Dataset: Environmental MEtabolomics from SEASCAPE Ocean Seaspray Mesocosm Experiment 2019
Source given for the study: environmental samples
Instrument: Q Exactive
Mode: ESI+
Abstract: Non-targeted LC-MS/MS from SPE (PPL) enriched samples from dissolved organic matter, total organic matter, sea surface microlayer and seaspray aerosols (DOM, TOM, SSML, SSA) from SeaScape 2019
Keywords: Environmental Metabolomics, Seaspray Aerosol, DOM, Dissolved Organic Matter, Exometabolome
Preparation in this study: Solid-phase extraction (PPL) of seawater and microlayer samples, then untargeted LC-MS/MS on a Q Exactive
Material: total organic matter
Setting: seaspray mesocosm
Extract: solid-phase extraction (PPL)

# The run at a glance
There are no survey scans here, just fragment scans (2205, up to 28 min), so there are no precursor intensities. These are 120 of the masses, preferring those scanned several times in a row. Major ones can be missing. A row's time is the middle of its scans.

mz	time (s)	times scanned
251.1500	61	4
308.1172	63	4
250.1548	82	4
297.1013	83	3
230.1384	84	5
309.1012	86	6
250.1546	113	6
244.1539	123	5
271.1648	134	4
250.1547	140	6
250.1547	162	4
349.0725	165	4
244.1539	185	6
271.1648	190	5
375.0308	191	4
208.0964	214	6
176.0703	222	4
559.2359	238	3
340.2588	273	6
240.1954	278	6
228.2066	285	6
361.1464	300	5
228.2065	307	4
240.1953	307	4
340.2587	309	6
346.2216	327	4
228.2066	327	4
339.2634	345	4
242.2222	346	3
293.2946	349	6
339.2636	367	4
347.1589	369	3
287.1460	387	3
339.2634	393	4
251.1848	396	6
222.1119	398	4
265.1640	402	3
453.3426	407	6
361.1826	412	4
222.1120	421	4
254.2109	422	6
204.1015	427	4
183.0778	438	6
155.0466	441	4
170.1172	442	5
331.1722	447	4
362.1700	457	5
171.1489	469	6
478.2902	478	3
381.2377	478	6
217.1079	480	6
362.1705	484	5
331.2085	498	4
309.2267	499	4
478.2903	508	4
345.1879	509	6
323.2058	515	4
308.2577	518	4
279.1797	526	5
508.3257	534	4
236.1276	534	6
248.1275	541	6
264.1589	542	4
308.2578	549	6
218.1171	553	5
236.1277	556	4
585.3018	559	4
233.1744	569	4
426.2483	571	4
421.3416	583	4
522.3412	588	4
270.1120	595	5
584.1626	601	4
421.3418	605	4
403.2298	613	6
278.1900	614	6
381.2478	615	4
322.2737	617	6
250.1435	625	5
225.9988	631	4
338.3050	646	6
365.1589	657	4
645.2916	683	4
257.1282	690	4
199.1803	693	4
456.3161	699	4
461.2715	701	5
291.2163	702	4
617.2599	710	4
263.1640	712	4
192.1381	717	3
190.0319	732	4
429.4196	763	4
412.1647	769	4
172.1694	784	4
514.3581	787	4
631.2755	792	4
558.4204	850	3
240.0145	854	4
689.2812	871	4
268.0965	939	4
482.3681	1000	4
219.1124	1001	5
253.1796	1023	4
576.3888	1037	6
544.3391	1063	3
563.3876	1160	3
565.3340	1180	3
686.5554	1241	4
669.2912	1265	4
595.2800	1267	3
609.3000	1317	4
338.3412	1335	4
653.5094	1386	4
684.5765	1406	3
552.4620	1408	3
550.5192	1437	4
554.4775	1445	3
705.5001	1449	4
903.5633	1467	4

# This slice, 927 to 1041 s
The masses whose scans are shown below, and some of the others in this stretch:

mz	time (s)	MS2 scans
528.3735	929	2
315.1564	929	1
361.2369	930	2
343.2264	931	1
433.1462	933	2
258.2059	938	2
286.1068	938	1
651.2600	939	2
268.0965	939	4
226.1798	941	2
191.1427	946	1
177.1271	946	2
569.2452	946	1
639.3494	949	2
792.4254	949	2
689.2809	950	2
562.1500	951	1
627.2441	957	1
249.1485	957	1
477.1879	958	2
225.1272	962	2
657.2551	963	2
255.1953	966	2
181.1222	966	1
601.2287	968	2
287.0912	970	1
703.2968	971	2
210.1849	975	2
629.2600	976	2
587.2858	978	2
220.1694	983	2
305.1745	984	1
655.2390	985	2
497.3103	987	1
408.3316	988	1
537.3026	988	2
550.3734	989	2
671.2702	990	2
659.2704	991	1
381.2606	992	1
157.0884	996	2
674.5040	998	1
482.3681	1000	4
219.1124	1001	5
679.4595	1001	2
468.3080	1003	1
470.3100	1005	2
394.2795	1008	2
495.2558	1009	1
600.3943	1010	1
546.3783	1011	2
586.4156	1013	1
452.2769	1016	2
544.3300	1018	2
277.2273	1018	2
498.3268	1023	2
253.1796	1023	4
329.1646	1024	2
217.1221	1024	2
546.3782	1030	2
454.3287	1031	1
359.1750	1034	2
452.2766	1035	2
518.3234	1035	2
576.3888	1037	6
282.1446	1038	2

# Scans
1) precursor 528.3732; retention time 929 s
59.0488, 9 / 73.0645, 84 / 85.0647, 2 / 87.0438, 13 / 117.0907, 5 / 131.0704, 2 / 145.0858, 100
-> Likely formula C25H50O10 ([M+NH4]+, ion C25H54NO10+). (p = 0.84)

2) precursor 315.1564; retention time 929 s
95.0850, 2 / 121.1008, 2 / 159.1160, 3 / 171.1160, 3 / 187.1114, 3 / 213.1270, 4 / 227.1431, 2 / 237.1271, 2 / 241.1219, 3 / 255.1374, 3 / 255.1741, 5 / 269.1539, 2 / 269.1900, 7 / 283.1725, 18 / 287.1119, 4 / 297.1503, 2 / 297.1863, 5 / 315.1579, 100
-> Tentative composition C17H24NaO4+. (p = 0.58).
Ranked candidates for C17H24O4 [M+Na]+: Trichodermin, CC(=O)OC1CC2OC3C=C(C)CCC3(C)C1(C)C21CO1: 42% | none of these: 58%

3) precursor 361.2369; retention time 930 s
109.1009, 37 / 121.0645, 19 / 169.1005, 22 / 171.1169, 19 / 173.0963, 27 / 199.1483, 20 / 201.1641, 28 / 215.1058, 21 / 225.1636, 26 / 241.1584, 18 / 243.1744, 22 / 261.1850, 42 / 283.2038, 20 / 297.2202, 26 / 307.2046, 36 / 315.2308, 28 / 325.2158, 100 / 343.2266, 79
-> Peaks explained: 343.2266 C22H31O3+, 325.2158 C22H29O2+, 261.1850 C17H25O2+, 109.1009 C8H13+. Composition C22H33O4+; not identified further. (p = 1.00)

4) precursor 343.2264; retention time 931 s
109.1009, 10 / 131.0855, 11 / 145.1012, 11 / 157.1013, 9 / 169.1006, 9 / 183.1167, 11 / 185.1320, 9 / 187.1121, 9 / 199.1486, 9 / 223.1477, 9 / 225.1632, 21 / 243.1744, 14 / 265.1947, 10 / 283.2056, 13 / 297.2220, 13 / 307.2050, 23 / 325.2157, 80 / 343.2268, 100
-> Composition C22H31O3+; not identified further. (p = 1.00)

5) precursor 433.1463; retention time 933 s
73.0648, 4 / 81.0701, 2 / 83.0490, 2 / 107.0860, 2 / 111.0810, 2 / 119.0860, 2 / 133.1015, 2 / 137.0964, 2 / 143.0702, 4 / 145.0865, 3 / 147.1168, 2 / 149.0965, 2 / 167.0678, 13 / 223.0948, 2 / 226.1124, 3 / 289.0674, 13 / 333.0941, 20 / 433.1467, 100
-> Tentative composition C20H26NaO9+. (p = 0.66)

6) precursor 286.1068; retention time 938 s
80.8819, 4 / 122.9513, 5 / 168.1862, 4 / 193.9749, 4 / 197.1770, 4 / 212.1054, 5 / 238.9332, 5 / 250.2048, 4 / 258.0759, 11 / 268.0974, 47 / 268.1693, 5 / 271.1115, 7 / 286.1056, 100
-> Neutral losses: H2O to 268.0974, C2H4 to 258.0759, C2H2O3 to 212.1054. Tentatively Coumarin 343, O=C(O)c1cc2cc3c4c(c2oc1=O)CCCN4CCC3 (C16H15NO4, [M+H]+). A better scan would help confirm this. (p = 0.51).
Ranked candidates for C16H15NO4 [M+H]+: Coumarin 343, O=C(O)c1cc2cc3c4c(c2oc1=O)CCCN4CCC3: 51% | none of these: 49%

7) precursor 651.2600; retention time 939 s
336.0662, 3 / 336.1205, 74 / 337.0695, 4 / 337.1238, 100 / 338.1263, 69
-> Candidate ion formulas, none certain: C27H43N2O16+ 0.32.

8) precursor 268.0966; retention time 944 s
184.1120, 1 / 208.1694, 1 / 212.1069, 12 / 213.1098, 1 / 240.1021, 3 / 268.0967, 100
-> Neutral losses: CO to 240.1021. Composition C16H14NO3+; not identified further. (p = 1.00) Likely class: Coumarins and derivatives.

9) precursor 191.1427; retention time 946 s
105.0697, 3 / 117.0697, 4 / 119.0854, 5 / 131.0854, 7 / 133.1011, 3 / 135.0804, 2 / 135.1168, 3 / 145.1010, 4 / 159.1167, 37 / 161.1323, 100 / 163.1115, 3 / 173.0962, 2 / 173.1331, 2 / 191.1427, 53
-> Fragment formulas: 161.1323 C12H17+, 159.1167 C12H15+, 131.0854 C10H11+, 119.0854 C9H11+. Composition C13H19O+; not identified further. (p = 1.00)

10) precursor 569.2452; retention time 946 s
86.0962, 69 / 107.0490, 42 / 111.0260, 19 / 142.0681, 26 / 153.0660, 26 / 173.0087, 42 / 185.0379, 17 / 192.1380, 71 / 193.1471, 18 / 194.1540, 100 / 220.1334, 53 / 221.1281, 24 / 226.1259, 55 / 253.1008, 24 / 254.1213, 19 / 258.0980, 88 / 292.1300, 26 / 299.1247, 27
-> Fragments: 258.0980 C12H20NOS2+, 194.1540 C12H20NO+. Likely formula C26H40N4O6S2 ([M+H]+, ion C26H41N4O6S2+). (p = 0.78)

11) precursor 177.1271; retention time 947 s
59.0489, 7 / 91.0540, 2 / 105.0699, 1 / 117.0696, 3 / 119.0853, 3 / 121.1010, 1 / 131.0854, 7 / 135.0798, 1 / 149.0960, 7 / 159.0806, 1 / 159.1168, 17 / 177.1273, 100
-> Composition C12H17O+; not identified further. (p = 1.00)

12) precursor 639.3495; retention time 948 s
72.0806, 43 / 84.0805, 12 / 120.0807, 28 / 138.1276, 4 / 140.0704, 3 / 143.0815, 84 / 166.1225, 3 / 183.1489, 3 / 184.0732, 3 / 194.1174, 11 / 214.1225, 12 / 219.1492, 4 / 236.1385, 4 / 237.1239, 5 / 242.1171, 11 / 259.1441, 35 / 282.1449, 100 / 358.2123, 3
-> Small ions: 143.0815 C6H11N2O2+, 120.0807 C8H10N+, 84.0805 C5H10N+, 72.0806 C4H10N+. Commonly read as 120.0807 (phenylalanine immonium), though other structures fit. Candidate ion formulas, none certain: C33H47N6O7+ 0.12.

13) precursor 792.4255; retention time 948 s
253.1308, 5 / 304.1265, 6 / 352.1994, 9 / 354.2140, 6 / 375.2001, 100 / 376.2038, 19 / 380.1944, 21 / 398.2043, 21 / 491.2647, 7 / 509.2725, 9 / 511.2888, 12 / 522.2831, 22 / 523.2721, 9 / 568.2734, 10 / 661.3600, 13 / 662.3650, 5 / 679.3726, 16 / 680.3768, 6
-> Likely formula C39H59N7O9 ([M+Na]+, ion C39H59N7NaO9+). (p = 0.76)

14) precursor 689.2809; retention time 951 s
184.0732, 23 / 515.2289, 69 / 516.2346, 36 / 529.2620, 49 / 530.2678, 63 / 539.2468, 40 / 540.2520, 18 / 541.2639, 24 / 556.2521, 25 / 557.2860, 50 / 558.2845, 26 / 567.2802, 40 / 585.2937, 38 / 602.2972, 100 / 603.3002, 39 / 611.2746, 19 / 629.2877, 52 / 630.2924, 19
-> Tentative composition C36H41N4O10+. A better scan would help confirm this. (p = 0.76)

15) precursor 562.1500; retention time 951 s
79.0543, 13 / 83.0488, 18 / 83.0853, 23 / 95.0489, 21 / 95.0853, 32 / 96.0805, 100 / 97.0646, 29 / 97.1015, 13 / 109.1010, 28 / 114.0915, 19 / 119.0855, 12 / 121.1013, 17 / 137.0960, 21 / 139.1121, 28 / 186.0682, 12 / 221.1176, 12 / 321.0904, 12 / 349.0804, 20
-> Small ions: 139.1121 C9H15O+, 109.1010 C8H13+, 97.0646 C6H9O+, 96.0805 C6H10N+, 95.0853 C7H11+.

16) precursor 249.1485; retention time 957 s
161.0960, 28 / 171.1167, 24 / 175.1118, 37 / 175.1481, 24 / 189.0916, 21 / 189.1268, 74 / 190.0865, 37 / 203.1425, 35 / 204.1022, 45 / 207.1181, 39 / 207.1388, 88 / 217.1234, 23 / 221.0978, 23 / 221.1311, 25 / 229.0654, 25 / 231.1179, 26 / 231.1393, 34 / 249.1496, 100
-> Neutral losses: C2H2O to 207.1388, CH2O2 to 203.1425, C2H4O2 to 189.1268, C2H2O3 to 175.1481. Likely formula C15H20O3 ([M+H]+, ion C15H21O3+).

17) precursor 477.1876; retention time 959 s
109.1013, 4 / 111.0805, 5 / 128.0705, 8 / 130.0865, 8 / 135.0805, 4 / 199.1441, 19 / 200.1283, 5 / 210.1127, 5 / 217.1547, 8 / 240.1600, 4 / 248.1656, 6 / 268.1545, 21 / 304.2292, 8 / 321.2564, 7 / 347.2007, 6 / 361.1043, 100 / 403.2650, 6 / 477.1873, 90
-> Small ions: 130.0865 C6H12NO2+, 128.0705 C6H10NO2+, 111.0805 C7H11O+.

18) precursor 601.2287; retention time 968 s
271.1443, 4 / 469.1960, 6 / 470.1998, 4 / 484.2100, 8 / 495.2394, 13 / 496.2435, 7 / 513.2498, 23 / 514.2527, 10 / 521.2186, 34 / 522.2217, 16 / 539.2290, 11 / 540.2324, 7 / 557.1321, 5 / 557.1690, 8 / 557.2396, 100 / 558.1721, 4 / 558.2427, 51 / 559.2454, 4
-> Neutral losses: CO2 to 557.2396. Likely formula C32H32N4O8 ([M+H]+, ion C32H33N4O8+). (p = 0.86)

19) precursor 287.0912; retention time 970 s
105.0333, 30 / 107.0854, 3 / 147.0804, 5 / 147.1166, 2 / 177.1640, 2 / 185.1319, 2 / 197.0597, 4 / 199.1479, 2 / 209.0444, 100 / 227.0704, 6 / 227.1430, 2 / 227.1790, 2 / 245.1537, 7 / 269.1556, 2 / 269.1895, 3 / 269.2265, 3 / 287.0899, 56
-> Neutral losses: C6H6 to 209.0444. Tentatively methyl 2-(4-benzoyl-3-hydroxyphenoxy)acetate, COC(=O)COc1ccc(C(=O)c2ccccc2)c(O)c1 (C16H14O5, [M+H]+). (p = 0.62). Likely class: Benzene and substituted derivatives.
Ranked candidates for C16H14O5 [M+H]+: methyl 2-(4-benzoyl-3-hydroxyphenoxy)acetate, COC(=O)COc1ccc(C(=O)c2ccccc2)c(O)c1: 62% | none of these: 38%

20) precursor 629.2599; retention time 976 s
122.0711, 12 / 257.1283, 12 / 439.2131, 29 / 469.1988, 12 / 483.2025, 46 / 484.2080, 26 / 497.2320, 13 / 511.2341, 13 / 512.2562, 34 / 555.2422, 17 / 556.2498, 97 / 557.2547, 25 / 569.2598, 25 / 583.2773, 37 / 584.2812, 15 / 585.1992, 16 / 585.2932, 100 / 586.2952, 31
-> Neutral losses: C6H10O4 to 483.2025. Composition C34H37N4O8+; not identified further. A better scan would help confirm this.

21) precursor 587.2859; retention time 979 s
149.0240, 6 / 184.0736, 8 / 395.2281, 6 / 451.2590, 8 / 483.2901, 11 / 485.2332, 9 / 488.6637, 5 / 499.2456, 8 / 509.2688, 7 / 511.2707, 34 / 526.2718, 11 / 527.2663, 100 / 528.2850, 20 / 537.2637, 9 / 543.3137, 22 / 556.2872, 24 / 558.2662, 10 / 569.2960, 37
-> Neutral losses: C2H4O2 to 527.2663. Tentative composition C33H39N4O6+.

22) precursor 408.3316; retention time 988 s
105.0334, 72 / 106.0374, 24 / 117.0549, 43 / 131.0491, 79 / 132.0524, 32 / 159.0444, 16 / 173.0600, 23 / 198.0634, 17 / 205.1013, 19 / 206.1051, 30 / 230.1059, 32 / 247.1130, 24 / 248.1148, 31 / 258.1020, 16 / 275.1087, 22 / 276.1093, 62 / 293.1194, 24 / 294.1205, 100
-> Small ions: 117.0549 C5H9O3+.

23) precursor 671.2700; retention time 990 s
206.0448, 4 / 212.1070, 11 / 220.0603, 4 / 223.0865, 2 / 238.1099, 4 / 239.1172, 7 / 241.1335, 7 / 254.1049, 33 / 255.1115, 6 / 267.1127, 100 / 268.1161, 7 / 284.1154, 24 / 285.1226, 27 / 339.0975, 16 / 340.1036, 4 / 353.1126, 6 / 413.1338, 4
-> Fragment formulas: 339.0975 C18H15N2O5+, 285.1226 C16H17N2O3+, 267.1127 C16H15N2O2+. Tentative composition C36H39N4O9+. (p = 0.58)

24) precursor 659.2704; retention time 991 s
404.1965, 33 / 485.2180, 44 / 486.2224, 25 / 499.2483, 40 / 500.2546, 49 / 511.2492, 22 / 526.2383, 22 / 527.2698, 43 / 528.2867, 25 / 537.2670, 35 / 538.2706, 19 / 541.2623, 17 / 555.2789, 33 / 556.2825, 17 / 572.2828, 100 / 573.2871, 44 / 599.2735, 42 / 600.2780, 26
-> Tentative composition C35H39N4O9+. A better scan would help confirm this.

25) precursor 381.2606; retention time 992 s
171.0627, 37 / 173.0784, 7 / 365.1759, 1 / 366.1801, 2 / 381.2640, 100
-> Candidate ion formulas, none certain: C20H38NaO5+ 0.21.

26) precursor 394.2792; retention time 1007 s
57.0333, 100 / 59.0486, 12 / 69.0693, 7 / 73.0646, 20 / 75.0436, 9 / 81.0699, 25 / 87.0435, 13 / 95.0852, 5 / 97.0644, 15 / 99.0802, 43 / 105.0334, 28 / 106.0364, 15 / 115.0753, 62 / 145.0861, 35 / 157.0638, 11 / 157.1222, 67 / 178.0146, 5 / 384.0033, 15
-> Peaks explained: 157.1222 C9H17O2+, 115.0753 C6H11O2+, 57.0333 C3H5O+. Likely formula C19H36O7 ([M+NH4]+, ion C19H40NO7+). (p = 0.97)

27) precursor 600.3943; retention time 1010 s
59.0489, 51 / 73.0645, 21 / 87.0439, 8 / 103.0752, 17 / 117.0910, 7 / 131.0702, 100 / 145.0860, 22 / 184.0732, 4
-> Fragment formulas: 145.0860 C7H13O3+, 131.0702 C6H11O3+, 59.0489 C3H7O+. Likely formula C28H54O12 ([M+NH4]+, ion C28H58NO12+). (p = 0.97)

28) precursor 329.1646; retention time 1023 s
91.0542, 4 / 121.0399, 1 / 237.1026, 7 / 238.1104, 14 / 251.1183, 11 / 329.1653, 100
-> Fragment formulas: 251.1183 C16H15N2O+, 237.1026 C15H13N2O+, 91.0542 C7H7+. Likely formula C22H20N2O ([M+H]+, ion C22H21N2O+). (p = 0.89)

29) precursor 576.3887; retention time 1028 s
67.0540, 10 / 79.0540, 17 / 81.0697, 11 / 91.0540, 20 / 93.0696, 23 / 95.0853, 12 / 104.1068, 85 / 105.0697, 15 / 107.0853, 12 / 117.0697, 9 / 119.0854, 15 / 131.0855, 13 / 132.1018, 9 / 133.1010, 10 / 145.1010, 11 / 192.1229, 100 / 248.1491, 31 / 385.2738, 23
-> Assigned product ions: 192.1229 C8H18NO4+, 104.1068 C5H14NO+. Tentative composition C33H54NO7+. (p = 0.82)

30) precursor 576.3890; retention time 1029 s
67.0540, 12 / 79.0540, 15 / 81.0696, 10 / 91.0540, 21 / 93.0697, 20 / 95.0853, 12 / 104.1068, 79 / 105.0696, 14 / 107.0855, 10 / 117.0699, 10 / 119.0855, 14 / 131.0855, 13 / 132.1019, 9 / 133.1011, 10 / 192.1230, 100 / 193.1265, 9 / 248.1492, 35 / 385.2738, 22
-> Tentative composition C33H54NO7+. (p = 0.82)

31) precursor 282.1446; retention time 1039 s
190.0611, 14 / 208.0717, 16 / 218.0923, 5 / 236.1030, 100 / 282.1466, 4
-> Neutral losses: C2H6O to 236.1030. Tentatively CCOC(=O)C(=CNc1cc(C)nn1C)C(=O)OCC (C13H19N3O4, [M+H]+). (p = 0.52).
Ranked candidates for C13H19N3O4 [M+H]+: CCOC(=O)C(=CNc1cc(C)nn1C)C(=O)OCC: 52% | CCOC(=O)C(=CNc1ccnn1CC)C(=O)OCC: 6% | CCOC(=O)Nc1cc(NC(=O)OCC)c(C)nc1C: 5% | none of these: 37%

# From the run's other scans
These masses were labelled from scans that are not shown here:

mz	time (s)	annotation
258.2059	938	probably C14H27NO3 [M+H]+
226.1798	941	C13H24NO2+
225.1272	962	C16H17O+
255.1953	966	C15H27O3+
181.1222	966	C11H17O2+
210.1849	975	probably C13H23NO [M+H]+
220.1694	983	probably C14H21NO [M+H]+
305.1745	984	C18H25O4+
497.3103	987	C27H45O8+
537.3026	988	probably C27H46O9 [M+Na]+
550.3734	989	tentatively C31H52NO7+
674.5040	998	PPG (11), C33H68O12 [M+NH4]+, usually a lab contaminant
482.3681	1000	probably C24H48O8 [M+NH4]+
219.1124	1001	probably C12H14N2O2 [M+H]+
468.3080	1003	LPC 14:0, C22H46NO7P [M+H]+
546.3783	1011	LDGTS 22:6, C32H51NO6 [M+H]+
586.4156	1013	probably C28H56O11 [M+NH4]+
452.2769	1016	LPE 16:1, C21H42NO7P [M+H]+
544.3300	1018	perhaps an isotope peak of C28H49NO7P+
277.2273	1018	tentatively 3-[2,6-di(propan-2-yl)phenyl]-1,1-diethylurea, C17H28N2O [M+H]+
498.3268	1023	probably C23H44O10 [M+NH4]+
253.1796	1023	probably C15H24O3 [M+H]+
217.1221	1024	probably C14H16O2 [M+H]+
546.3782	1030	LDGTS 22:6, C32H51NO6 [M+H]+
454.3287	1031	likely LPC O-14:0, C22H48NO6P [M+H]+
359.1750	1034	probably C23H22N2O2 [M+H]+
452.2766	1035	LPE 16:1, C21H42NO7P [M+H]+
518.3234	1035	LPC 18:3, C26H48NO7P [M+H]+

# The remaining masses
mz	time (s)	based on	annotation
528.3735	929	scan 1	probably C25H50O10 [M+NH4]+
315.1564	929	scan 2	tentatively C17H24NaO4+
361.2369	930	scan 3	C22H33O4+
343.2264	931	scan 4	C22H31O3+
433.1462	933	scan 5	tentatively C20H26NaO9+
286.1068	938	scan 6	tentatively Coumarin 343, C16H15NO4 [M+H]+, usually a lab contaminant
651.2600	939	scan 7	not assigned
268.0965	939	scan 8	C16H14NO3+
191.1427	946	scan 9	C13H19O+
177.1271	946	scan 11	C12H17O+
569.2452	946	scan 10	probably C26H40N4O6S2 [M+H]+
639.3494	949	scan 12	not assigned
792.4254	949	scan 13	probably C39H59N7O9 [M+Na]+
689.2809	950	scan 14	tentatively C36H41N4O10+
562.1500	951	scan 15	not assigned
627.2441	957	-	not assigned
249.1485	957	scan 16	probably C15H20O3 [M+H]+
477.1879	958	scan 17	not assigned
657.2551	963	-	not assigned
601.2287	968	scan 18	probably C32H32N4O8 [M+H]+
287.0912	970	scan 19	tentatively methyl 2-(4-benzoyl-3-hydroxyphenoxy)acetate, C16H14O5 [M+H]+
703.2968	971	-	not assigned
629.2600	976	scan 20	probably C34H37N4O8+
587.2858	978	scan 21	tentatively C33H39N4O6+
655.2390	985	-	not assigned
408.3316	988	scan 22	not assigned
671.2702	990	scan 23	tentatively C36H39N4O9+
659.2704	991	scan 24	tentatively C35H39N4O9+
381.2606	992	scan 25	not assigned
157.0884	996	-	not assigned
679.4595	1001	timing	probably [M+Na]+ of the molecule that gives 674.5040 (PPG (11)), usually a lab contaminant
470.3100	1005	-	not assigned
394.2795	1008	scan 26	probably C19H36O7 [M+NH4]+
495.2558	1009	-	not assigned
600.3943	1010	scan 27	probably C28H54O12 [M+NH4]+
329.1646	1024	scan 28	probably C22H20N2O [M+H]+
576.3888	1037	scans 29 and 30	tentatively C33H54NO7+
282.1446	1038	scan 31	tentatively CCOC(=O)C(=CNc1cc(C)nn1C)C(=O)OCC, C13H19N3O4 [M+H]+

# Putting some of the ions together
- At 998 s, 2 masses probably come from one molecule, PPG (11) (C33H68O12), usually a lab contaminant: 674.5040 [M+NH4]+ and 679.4595 [M+Na]+.